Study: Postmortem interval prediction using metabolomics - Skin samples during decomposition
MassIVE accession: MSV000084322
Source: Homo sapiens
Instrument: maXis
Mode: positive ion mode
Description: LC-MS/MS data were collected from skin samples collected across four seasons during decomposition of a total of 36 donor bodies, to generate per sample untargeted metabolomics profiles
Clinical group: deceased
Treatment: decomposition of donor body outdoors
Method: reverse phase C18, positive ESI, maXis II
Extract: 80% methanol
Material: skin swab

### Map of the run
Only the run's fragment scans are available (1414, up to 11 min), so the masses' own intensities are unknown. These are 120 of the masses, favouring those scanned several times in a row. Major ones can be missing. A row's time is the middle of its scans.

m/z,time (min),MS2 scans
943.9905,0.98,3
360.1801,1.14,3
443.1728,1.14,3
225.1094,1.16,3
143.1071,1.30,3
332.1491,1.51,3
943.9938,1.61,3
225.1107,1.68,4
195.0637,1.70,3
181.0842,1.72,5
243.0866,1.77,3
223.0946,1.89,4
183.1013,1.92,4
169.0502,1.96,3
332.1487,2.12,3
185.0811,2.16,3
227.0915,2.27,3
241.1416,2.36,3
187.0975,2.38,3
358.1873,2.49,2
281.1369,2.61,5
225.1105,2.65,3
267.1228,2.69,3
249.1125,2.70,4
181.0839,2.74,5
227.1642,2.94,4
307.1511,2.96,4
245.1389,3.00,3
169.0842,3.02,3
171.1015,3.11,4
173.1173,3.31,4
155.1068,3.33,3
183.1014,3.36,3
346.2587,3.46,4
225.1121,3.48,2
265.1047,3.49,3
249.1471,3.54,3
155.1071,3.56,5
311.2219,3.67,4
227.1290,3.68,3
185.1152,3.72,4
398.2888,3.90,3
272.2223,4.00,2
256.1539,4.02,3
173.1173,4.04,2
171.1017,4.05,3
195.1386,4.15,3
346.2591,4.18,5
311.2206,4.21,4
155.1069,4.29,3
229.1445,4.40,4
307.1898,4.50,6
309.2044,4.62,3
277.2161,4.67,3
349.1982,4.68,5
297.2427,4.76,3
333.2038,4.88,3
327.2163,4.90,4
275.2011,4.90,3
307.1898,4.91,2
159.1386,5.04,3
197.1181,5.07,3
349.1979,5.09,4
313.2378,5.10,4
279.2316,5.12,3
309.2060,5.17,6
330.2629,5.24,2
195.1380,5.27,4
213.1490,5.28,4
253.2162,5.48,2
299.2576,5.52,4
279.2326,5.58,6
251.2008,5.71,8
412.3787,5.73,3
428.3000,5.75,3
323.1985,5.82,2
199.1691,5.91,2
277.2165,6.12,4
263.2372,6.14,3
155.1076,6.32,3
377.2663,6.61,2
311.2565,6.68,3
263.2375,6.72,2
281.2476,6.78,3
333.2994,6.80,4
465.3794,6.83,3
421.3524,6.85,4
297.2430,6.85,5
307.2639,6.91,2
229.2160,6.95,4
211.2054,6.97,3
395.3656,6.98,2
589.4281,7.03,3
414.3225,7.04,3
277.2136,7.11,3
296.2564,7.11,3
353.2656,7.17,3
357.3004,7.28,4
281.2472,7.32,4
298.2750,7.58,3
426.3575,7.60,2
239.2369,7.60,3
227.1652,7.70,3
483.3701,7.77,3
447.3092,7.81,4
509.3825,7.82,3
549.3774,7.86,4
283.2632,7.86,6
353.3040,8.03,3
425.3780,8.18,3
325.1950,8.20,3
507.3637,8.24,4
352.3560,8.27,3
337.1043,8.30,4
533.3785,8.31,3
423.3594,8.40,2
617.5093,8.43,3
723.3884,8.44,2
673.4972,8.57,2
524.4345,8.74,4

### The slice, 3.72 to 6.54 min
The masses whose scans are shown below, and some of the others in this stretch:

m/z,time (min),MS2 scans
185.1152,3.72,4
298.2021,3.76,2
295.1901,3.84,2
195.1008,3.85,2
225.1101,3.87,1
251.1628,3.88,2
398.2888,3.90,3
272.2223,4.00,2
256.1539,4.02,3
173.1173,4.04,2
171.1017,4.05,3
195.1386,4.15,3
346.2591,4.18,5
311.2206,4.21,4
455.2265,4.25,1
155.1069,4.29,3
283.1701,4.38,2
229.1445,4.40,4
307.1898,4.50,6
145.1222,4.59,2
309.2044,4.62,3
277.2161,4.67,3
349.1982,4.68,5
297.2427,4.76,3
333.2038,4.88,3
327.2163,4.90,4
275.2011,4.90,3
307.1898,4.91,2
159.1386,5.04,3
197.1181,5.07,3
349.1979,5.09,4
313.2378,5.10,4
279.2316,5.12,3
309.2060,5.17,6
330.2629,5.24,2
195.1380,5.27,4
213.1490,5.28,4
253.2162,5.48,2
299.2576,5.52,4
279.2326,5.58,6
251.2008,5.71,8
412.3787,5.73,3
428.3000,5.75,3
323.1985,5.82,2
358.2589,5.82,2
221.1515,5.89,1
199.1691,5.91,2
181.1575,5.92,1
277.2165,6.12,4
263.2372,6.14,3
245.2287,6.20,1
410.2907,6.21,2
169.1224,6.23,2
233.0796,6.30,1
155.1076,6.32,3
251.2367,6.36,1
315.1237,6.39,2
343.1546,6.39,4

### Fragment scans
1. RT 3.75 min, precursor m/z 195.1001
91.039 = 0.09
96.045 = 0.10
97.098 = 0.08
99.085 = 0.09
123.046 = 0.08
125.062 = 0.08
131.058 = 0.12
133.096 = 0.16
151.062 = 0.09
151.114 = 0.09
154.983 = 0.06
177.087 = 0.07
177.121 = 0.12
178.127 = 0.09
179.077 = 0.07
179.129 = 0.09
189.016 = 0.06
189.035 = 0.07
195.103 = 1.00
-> Best ion formula, uncertain: C11H15O3+. This scan alone may not settle the call.

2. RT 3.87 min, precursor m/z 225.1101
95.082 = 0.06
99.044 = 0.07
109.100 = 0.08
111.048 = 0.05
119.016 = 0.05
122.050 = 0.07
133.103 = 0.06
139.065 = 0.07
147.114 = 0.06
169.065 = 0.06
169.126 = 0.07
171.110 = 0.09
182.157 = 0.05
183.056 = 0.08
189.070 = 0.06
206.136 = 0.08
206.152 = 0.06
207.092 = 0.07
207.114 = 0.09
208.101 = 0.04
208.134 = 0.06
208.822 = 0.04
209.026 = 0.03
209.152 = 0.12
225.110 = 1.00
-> The ion is C10H18NaO4+. This ion alone may not settle the call.

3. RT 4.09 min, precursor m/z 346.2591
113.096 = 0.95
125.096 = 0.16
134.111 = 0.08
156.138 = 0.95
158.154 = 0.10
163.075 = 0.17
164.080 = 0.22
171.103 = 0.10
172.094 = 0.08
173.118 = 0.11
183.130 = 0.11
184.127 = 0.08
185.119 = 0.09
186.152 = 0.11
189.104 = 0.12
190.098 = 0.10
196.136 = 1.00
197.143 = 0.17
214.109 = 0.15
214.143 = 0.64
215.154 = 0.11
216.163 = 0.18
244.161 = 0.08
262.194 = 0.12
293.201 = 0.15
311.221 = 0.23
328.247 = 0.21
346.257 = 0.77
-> Ion C18H36NO5+, likely [M+H]+ of C18H35NO5; structure open. This scan alone may not settle the call. (p = 0.79).
Peak formulas, by exact mass:
  113.096: C7H13O+
  125.096: C8H13O+
  156.138: C9H18NO+ (loss of C9H18O4)
  158.154: C9H20NO+ (loss of C9H16O4)
  163.075: C10H11O2+
  171.103: C9H15O3+ (loss of C9H21NO2)
  173.118: C9H17O3+ (loss of C9H19NO2)
  214.143: C11H20NO3+ (loss of C7H16O2)
  311.221: C18H31O4+ (loss of H2O + NH3)
  328.247: C18H34NO4+ (loss of H2O)
  346.257: precursor

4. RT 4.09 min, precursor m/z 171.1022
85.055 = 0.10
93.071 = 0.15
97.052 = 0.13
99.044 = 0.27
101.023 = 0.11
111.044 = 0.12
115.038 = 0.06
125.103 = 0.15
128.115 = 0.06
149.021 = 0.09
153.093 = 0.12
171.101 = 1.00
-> Best ion formula, uncertain: C9H15O3+. (p = 0.52).
Peak formulas, by exact mass:
  93.071: C7H9+ (loss of C2H6O3)
  99.044: C5H7O2+ (loss of C4H8O)
  101.023: C4H5O3+ (loss of C5H10)
  111.044: C6H7O2+ (loss of C3H8O)
  115.038: C5H7O3+ (loss of C4H8)
  171.101: precursor
Ranked candidates for C9H14O3 [M+H]+:
  0.11 5-hydroxy-3,4-dimethyl-5-propylfuran-2-one, CCCC1(O)OC(=O)C(C)=C1C
  0.89 something else

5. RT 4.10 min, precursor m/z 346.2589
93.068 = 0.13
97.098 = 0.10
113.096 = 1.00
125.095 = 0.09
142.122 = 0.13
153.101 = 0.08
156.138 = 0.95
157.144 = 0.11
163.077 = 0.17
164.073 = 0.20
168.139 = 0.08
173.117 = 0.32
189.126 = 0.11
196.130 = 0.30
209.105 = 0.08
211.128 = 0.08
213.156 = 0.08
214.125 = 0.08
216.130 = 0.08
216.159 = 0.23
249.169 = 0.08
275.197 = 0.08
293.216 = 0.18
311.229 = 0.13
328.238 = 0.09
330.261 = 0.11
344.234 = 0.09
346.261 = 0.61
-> Ion C18H36NO5+, likely [M+H]+ of C18H35NO5; structure open. This scan alone may not settle the call. (p = 0.79).
Peak formulas, by exact mass:
  93.068: C7H9+
  113.096: C7H13O+
  125.095: C8H13O+
  142.122: C8H16NO+
  156.138: C9H18NO+ (loss of C9H18O4)
  163.077: C10H11O2+
  168.139: C10H18NO+ (loss of C8H18O4)
  173.117: C9H17O3+ (loss of C9H19NO2)
  189.126: C13H17O+
  216.159: C11H22NO3+ (loss of C7H14O2)
  249.169: C12H25O5+ (loss of C6H11N)
  346.261: precursor

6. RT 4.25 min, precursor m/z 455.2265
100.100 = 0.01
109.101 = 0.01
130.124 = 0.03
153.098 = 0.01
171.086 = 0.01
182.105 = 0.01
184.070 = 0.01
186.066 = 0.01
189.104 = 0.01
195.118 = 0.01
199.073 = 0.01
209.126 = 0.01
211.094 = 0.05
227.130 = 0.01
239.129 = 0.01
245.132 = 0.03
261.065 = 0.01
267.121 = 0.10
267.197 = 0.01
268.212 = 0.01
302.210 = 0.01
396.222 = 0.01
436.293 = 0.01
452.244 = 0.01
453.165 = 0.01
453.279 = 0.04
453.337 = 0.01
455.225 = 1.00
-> Best ion formula, uncertain: C21H36NaO9+.
Peak formulas, by exact mass:
  109.101: C8H13+
  195.118: C15H15+
  211.094: C9H16NaO4+
  227.130: C12H19O4+
  239.129: C13H19O4+
  267.197: C16H27O3+ (loss of C5H9NaO6)
  455.225: precursor

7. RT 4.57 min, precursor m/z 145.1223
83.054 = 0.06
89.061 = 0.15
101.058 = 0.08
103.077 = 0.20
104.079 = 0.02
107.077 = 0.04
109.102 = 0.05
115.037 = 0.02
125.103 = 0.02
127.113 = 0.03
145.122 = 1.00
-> Ion C8H17O2+, likely [M+H]+ of C8H16O2; structure open. (p = 0.95). Class: Fatty Acyls.
Peak formulas, by exact mass:
  103.077: C5H11O2+ (loss of C3H6)
  109.102: C8H13+ (loss of 2 H2O)
  127.113: C8H15O+ (loss of H2O)
  145.122: precursor
Ranked candidates for C8H16O2 [M+H]+:
  0.35 octanoate, CCCCCCCC(=O)O
  0.16 Methyl heptanoate, CCCCCCC(=O)OC
  0.05 6-Methylheptanoic acid, CC(C)CCCCC(=O)O
  0.04 2-Methylheptanoic acid, CCCCCC(C)C(=O)O
  0.04 5-Methylheptanoic acid, CCC(C)CCCC(=O)O
  0.36 something else

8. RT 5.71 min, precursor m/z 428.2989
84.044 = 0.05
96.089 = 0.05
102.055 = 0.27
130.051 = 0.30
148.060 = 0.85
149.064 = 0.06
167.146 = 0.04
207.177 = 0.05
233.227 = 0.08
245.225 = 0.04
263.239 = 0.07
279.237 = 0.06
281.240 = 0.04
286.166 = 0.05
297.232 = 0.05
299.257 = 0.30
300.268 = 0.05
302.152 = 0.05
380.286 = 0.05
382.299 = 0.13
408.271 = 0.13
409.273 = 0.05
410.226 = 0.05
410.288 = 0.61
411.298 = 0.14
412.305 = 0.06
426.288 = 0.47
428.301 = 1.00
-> Ion C23H42NO6+, likely [M+H]+ of C23H41NO6; structure open. (p = 0.88). Class: Carboxylic acids and derivatives.
Peak formulas, by exact mass:
  84.044: C4H6NO+
  102.055: C4H8NO2+
  130.051: C5H8NO3+
  148.060: C5H10NO4+
  233.227: C17H29+ (loss of C6H13NO6)
  245.225: C18H29+ (loss of C5H13NO6)
  263.239: C18H31O+ (loss of C5H11NO5)
  286.166: C14H24NO5+ (loss of C9H18O)
  299.257: C18H35O3+ (loss of C5H7NO3)
  300.268: C21H34N+
  382.299: C22H40NO4+ (loss of CH2O2)
  410.288: C23H40NO5+ (loss of H2O)
  428.301: precursor

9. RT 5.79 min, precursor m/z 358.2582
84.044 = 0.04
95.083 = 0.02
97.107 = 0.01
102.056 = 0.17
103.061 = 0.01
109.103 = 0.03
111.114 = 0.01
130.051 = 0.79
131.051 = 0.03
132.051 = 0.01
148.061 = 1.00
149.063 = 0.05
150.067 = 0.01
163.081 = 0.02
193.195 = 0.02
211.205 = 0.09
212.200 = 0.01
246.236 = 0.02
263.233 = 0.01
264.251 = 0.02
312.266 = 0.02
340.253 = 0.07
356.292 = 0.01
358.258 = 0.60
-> C19H35NO5, [M+H]+, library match (level 2). SMILES C(C)CCCCCCCCCCCC(=O)NC(CCC(=O)O)C(=O)O Chain, branch and double-bond positions are not determined.
Peak formulas, by exact mass:
  84.044: C4H6NO+
  102.056: C4H8NO2+
  130.051: C5H8NO3+
  131.051: C9H7O+
  148.061: C5H10NO4+
  211.205: C14H27O+ (loss of C5H9NO4)
  358.258: precursor

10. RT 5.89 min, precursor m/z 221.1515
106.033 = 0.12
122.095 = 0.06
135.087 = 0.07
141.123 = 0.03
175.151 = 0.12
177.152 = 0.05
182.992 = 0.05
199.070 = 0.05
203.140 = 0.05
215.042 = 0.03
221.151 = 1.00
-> The ion is C12H22NaO2+. This ion alone may not settle the call.

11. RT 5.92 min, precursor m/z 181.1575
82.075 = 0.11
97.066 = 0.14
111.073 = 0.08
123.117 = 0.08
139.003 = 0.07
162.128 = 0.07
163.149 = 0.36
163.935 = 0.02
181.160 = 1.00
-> Ion C12H21O+, likely [M+H]+ of C12H20O; structure open. (p = 0.83).
Peak formulas, by exact mass:
  97.066: C6H9O+ (loss of C6H12)
  123.117: C9H15+ (loss of C3H6O)
  163.149: C12H19+ (loss of H2O)
  181.160: precursor
Ranked candidates:
  0.11 5-ethyl-2,3,4,5-tetramethylcyclohex-2-en-1-one, CCC1(C)CC(=O)C(C)=C(C)C1C as [M+H]+
  0.05 C=CC1CC2CCC(C)(C)C2(C)O1 as [M+H]+
  0.05 gamma-Dodecalactone, CCCCCCCCC1CCC(=O)O1 as [M+H-H2O]+
  0.79 something else

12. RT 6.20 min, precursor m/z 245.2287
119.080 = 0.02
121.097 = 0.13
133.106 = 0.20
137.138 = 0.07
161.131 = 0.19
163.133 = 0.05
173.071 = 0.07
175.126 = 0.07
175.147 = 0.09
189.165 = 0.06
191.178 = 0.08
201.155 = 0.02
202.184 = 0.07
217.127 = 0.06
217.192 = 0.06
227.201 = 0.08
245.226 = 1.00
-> Losses from the precursor: C4H8 to 189.165.

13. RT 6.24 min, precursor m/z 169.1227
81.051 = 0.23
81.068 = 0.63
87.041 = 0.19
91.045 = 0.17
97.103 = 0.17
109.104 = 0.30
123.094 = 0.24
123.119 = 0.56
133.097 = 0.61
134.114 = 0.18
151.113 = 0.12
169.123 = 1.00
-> Ion C10H17O2+, likely [M+H]+ of C10H16O2; structure open.

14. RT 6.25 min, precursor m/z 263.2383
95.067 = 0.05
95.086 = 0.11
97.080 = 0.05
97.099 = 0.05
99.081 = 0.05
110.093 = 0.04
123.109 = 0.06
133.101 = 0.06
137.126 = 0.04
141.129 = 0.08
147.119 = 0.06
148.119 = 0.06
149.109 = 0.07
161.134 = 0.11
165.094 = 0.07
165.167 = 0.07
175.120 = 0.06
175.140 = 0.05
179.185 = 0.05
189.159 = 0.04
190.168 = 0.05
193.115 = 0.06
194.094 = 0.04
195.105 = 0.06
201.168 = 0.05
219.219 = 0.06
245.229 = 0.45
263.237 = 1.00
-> Best ion formula, uncertain: C18H31O+.

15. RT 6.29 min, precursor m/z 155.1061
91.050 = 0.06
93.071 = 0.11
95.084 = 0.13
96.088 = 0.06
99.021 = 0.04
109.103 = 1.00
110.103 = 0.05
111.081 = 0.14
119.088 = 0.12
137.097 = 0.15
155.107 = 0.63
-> Ion C9H15O2+, likely [M+H]+ of C9H14O2; structure open. (p = 0.91). Class: Lactones. This scan alone may not settle the call.
Peak formulas, by exact mass:
  93.071: C7H9+ (loss of C2H6O2)
  95.084: C7H11+ (loss of C2H4O2)
  109.103: C8H13+ (loss of CH2O2)
  111.081: C7H11O+ (loss of C2H4O)
  137.097: C9H13O+ (loss of H2O)
  155.107: precursor
Ranked candidates for C9H14O2 [M+H]+:
  0.30 Octahydrocoumarin, trans-(-)-, O=C1CCC2CCCCC2O1
  0.16 5-pent-1-enyloxolan-2-one, CCCC=CC1CCC(=O)O1
  0.04 5-(3-methylbut-1-enyl)oxolan-2-one, CC(C)C=CC1CCC(=O)O1
  0.03 5-(2,2-dimethylcyclopropyl)oxolan-2-one, CC1(C)CC1C1CCC(=O)O1
  0.47 something else

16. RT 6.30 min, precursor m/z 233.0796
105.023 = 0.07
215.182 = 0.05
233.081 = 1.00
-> Best ion formula, uncertain: C11H14NaO4+. This ion alone may not settle the call.

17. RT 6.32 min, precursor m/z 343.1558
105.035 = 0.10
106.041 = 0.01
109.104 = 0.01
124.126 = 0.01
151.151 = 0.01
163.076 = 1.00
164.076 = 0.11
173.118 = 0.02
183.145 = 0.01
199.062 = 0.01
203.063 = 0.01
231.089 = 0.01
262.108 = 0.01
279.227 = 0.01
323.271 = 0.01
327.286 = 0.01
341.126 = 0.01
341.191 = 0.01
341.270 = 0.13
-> [M+H]+ of C20H22O5; a weak lead is Di(propylene glycol) dibenzoate, CC(COCC(C)OC(=O)c1ccccc1)OC(=O)c1ccccc1 or something close to it. This scan alone may not settle the call. (p = 0.70).
Peak formulas, by exact mass:
  105.035: C7H5O+
  163.076: C10H11O2+ (loss of C10H12O3)
Ranked candidates for C20H22O5 [M+H]+:
  0.35 Di(propylene glycol) dibenzoate, CC(COCC(C)OC(=O)c1ccccc1)OC(=O)c1ccccc1
  0.08 2-(2-benzoyloxypropoxy)propyl benzoate, CC(COC(=O)c1ccccc1)OCC(C)OC(=O)c1ccccc1
  0.05 3-(3-benzoyloxypropoxy)propyl benzoate, O=C(OCCCOCCCOC(=O)c1ccccc1)c1ccccc1
  0.52 something else

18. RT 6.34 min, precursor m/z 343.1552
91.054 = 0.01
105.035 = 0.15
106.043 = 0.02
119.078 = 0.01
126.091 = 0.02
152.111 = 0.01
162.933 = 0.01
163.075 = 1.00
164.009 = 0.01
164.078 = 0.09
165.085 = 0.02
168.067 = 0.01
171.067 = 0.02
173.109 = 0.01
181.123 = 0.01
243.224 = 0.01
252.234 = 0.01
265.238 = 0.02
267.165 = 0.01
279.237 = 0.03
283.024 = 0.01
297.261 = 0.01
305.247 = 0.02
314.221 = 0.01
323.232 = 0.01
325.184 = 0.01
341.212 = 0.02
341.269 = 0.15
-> [M+H]+ of C20H22O5; a weak lead is Di(propylene glycol) dibenzoate, CC(COCC(C)OC(=O)c1ccccc1)OC(=O)c1ccccc1 or something close to it. This scan alone may not settle the call. (p = 0.70).
Peak formulas, by exact mass:
  105.035: C7H5O+
  163.075: C10H11O2+ (loss of C10H12O3)
Ranked candidates for C20H22O5 [M+H]+:
  0.38 Di(propylene glycol) dibenzoate, CC(COCC(C)OC(=O)c1ccccc1)OC(=O)c1ccccc1
  0.09 2-(2-benzoyloxypropoxy)propyl benzoate, CC(COC(=O)c1ccccc1)OCC(C)OC(=O)c1ccccc1
  0.05 3-(3-benzoyloxypropoxy)propyl benzoate, O=C(OCCCOCCCOC(=O)c1ccccc1)c1ccccc1
  0.48 something else

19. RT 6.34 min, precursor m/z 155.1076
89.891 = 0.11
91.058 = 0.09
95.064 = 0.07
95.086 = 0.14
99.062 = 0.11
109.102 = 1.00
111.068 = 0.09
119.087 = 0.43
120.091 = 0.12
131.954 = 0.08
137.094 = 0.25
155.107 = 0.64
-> Ion C9H15O2+, likely [M+H]+ of C9H14O2; structure open. This scan alone may not settle the call. (p = 0.73).
Peak formulas, by exact mass:
  95.086: C7H11+ (loss of C2H4O2)
  109.102: C8H13+ (loss of CH2O2)
  119.087: C9H11+ (loss of 2 H2O)
  155.107: precursor

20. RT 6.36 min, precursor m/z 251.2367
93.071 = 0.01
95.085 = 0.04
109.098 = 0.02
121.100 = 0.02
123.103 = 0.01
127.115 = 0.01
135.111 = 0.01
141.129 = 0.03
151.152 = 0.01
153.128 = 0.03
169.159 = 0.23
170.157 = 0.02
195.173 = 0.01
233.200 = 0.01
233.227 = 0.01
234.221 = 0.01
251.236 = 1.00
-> The ion is C17H31O+. (p = 1.00).
Peak formulas, by exact mass:
  95.085: C7H11+ (loss of C10H20O)
  121.100: C9H13+ (loss of C8H18O)
  141.129: C9H17O+ (loss of C8H14)
  153.128: C10H17O+ (loss of C7H14)
  169.159: C11H21O+ (loss of C6H10)
  195.173: C13H23O+ (loss of C4H8)
  233.227: C17H29+ (loss of H2O)
  251.236: precursor

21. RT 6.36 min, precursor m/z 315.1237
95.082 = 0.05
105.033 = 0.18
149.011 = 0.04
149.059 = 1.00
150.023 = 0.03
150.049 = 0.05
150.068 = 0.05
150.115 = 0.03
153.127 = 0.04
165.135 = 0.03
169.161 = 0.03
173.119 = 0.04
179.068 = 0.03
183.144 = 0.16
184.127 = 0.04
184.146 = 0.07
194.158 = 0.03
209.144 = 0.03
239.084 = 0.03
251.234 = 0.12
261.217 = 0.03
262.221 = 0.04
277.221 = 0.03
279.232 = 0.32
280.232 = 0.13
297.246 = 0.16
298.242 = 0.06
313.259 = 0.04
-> Likely Diethylene glycol dibenzoate, O=C(OCCOCCOC(=O)c1ccccc1)c1ccccc1 (C18H18O5, [M+H]+). This scan alone may not settle the call. (p = 0.83).
Peak formulas, by exact mass:
  105.033: C7H5O+ benzoyl
  149.059: C9H9O2+ (piece *CCOC(=O)c1ccccc1)
Ranked candidates for C18H18O5 [M+H]+:
  0.83 Diethylene glycol dibenzoate, O=C(OCCOCCOC(=O)c1ccccc1)c1ccccc1
  0.17 something else

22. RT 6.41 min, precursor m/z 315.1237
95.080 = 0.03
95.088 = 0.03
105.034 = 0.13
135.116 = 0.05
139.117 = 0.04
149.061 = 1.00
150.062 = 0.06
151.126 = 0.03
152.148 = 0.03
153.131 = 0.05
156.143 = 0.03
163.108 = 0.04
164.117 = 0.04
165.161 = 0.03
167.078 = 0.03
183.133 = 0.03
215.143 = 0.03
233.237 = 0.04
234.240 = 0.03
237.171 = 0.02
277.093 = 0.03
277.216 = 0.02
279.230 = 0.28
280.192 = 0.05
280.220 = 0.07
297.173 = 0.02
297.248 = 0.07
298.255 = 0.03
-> Ion C18H19O5+, likely [M+H]+ of C18H18O5; structure open. This scan alone may not settle the call. (p = 0.79).
Peak formulas, by exact mass:
  105.034: C7H5O+
  135.116: C10H15+ (loss of C8H4O5)
  149.061: C9H9O2+ (loss of C9H10O3)
Ranked candidates for C18H18O5 [M+H]+:
  0.29 Diethylene glycol dibenzoate, O=C(OCCOCCOC(=O)c1ccccc1)c1ccccc1
  0.71 something else

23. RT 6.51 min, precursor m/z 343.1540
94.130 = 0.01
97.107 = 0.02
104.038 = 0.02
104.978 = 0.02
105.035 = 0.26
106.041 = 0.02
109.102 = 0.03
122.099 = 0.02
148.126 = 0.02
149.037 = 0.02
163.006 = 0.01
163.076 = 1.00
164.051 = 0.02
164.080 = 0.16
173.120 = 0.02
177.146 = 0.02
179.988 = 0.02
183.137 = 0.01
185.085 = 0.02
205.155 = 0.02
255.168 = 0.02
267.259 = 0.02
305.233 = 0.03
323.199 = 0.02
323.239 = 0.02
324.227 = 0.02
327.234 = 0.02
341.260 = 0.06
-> [M+H]+ of C20H22O5; a weak lead is Di(propylene glycol) dibenzoate, CC(COCC(C)OC(=O)c1ccccc1)OC(=O)c1ccccc1 or something close to it. This scan alone may not settle the call. (p = 0.69).
Peak formulas, by exact mass:
  105.035: C7H5O+
  163.076: C10H11O2+ (loss of C10H12O3)
Ranked candidates for C20H22O5 [M+H]+:
  0.43 Di(propylene glycol) dibenzoate, CC(COCC(C)OC(=O)c1ccccc1)OC(=O)c1ccccc1
  0.06 2-(2-benzoyloxypropoxy)propyl benzoate, CC(COC(=O)c1ccccc1)OCC(C)OC(=O)c1ccccc1
  0.05 3-(3-benzoyloxypropoxy)propyl benzoate, O=C(OCCCOCCCOC(=O)c1ccccc1)c1ccccc1
  0.46 something else

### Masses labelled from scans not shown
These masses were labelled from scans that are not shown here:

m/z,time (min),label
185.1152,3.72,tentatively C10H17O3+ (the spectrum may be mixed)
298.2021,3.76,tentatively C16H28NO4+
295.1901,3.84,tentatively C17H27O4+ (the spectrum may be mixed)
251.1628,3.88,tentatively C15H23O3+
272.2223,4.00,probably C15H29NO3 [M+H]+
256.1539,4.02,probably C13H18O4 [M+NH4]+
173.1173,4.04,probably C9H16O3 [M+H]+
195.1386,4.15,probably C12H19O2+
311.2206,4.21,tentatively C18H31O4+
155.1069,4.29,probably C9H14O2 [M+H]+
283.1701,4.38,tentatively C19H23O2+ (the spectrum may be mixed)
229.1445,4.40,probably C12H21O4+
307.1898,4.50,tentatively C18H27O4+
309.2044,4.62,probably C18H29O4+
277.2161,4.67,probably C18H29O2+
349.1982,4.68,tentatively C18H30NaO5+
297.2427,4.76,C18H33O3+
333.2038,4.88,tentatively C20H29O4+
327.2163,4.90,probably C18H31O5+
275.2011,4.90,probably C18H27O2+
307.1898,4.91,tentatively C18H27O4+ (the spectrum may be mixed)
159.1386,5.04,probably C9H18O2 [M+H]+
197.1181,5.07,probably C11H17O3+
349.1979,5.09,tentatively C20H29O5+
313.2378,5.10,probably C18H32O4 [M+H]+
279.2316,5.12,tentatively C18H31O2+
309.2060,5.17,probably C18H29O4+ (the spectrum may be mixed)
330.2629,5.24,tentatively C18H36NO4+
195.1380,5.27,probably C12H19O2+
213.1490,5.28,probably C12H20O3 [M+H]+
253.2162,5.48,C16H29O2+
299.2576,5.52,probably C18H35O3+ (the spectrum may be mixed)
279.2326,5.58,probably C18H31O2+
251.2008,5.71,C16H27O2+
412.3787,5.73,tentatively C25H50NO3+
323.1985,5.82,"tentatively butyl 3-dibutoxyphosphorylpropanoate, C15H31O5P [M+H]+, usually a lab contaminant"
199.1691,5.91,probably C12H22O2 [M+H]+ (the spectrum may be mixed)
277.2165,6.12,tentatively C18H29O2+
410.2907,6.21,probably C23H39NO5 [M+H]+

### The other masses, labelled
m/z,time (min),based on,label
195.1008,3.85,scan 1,tentatively C11H15O3+
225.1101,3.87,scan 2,probably C10H18NaO4+
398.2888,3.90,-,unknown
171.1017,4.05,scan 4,tentatively C9H15O3+
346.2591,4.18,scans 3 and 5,probably C18H35NO5 [M+H]+
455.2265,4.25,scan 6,tentatively C21H36NaO9+
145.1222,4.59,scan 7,probably C8H16O2 [M+H]+
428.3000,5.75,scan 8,probably C23H41NO6 [M+H]+
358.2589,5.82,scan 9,"putatively CCCCCCCCCCCCCC(=O)NC(CCC(=O)O)C(=O)O or an isomer, C19H35NO5 [M+H]+"
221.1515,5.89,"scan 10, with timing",probably [M+Na]+ of the molecule that gives 199.1691 (C12H22O2)
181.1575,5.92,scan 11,probably C12H20O [M+H]+
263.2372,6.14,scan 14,tentatively C18H31O+
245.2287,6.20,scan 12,unknown
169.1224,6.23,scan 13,probably C10H16O2 [M+H]+
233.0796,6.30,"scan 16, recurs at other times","tentatively C11H14NaO4+ (perhaps background, or a peak's tail)"
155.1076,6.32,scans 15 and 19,probably C9H14O2 [M+H]+
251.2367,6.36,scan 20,C17H31O+
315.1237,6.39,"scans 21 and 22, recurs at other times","likely Diethylene glycol dibenzoate, C18H18O5 [M+H]+, usually a lab contaminant (perhaps background, or a peak's tail)"
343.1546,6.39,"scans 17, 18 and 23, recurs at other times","tentatively Di(propylene glycol) dibenzoate or an isomer, C20H22O5 [M+H]+, usually a lab contaminant (perhaps background, or a peak's tail)"

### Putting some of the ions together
- At 5.91 min, 2 masses probably come from one molecule, C12H22O2: 199.1691 [M+H]+ and 221.1515 [M+Na]+.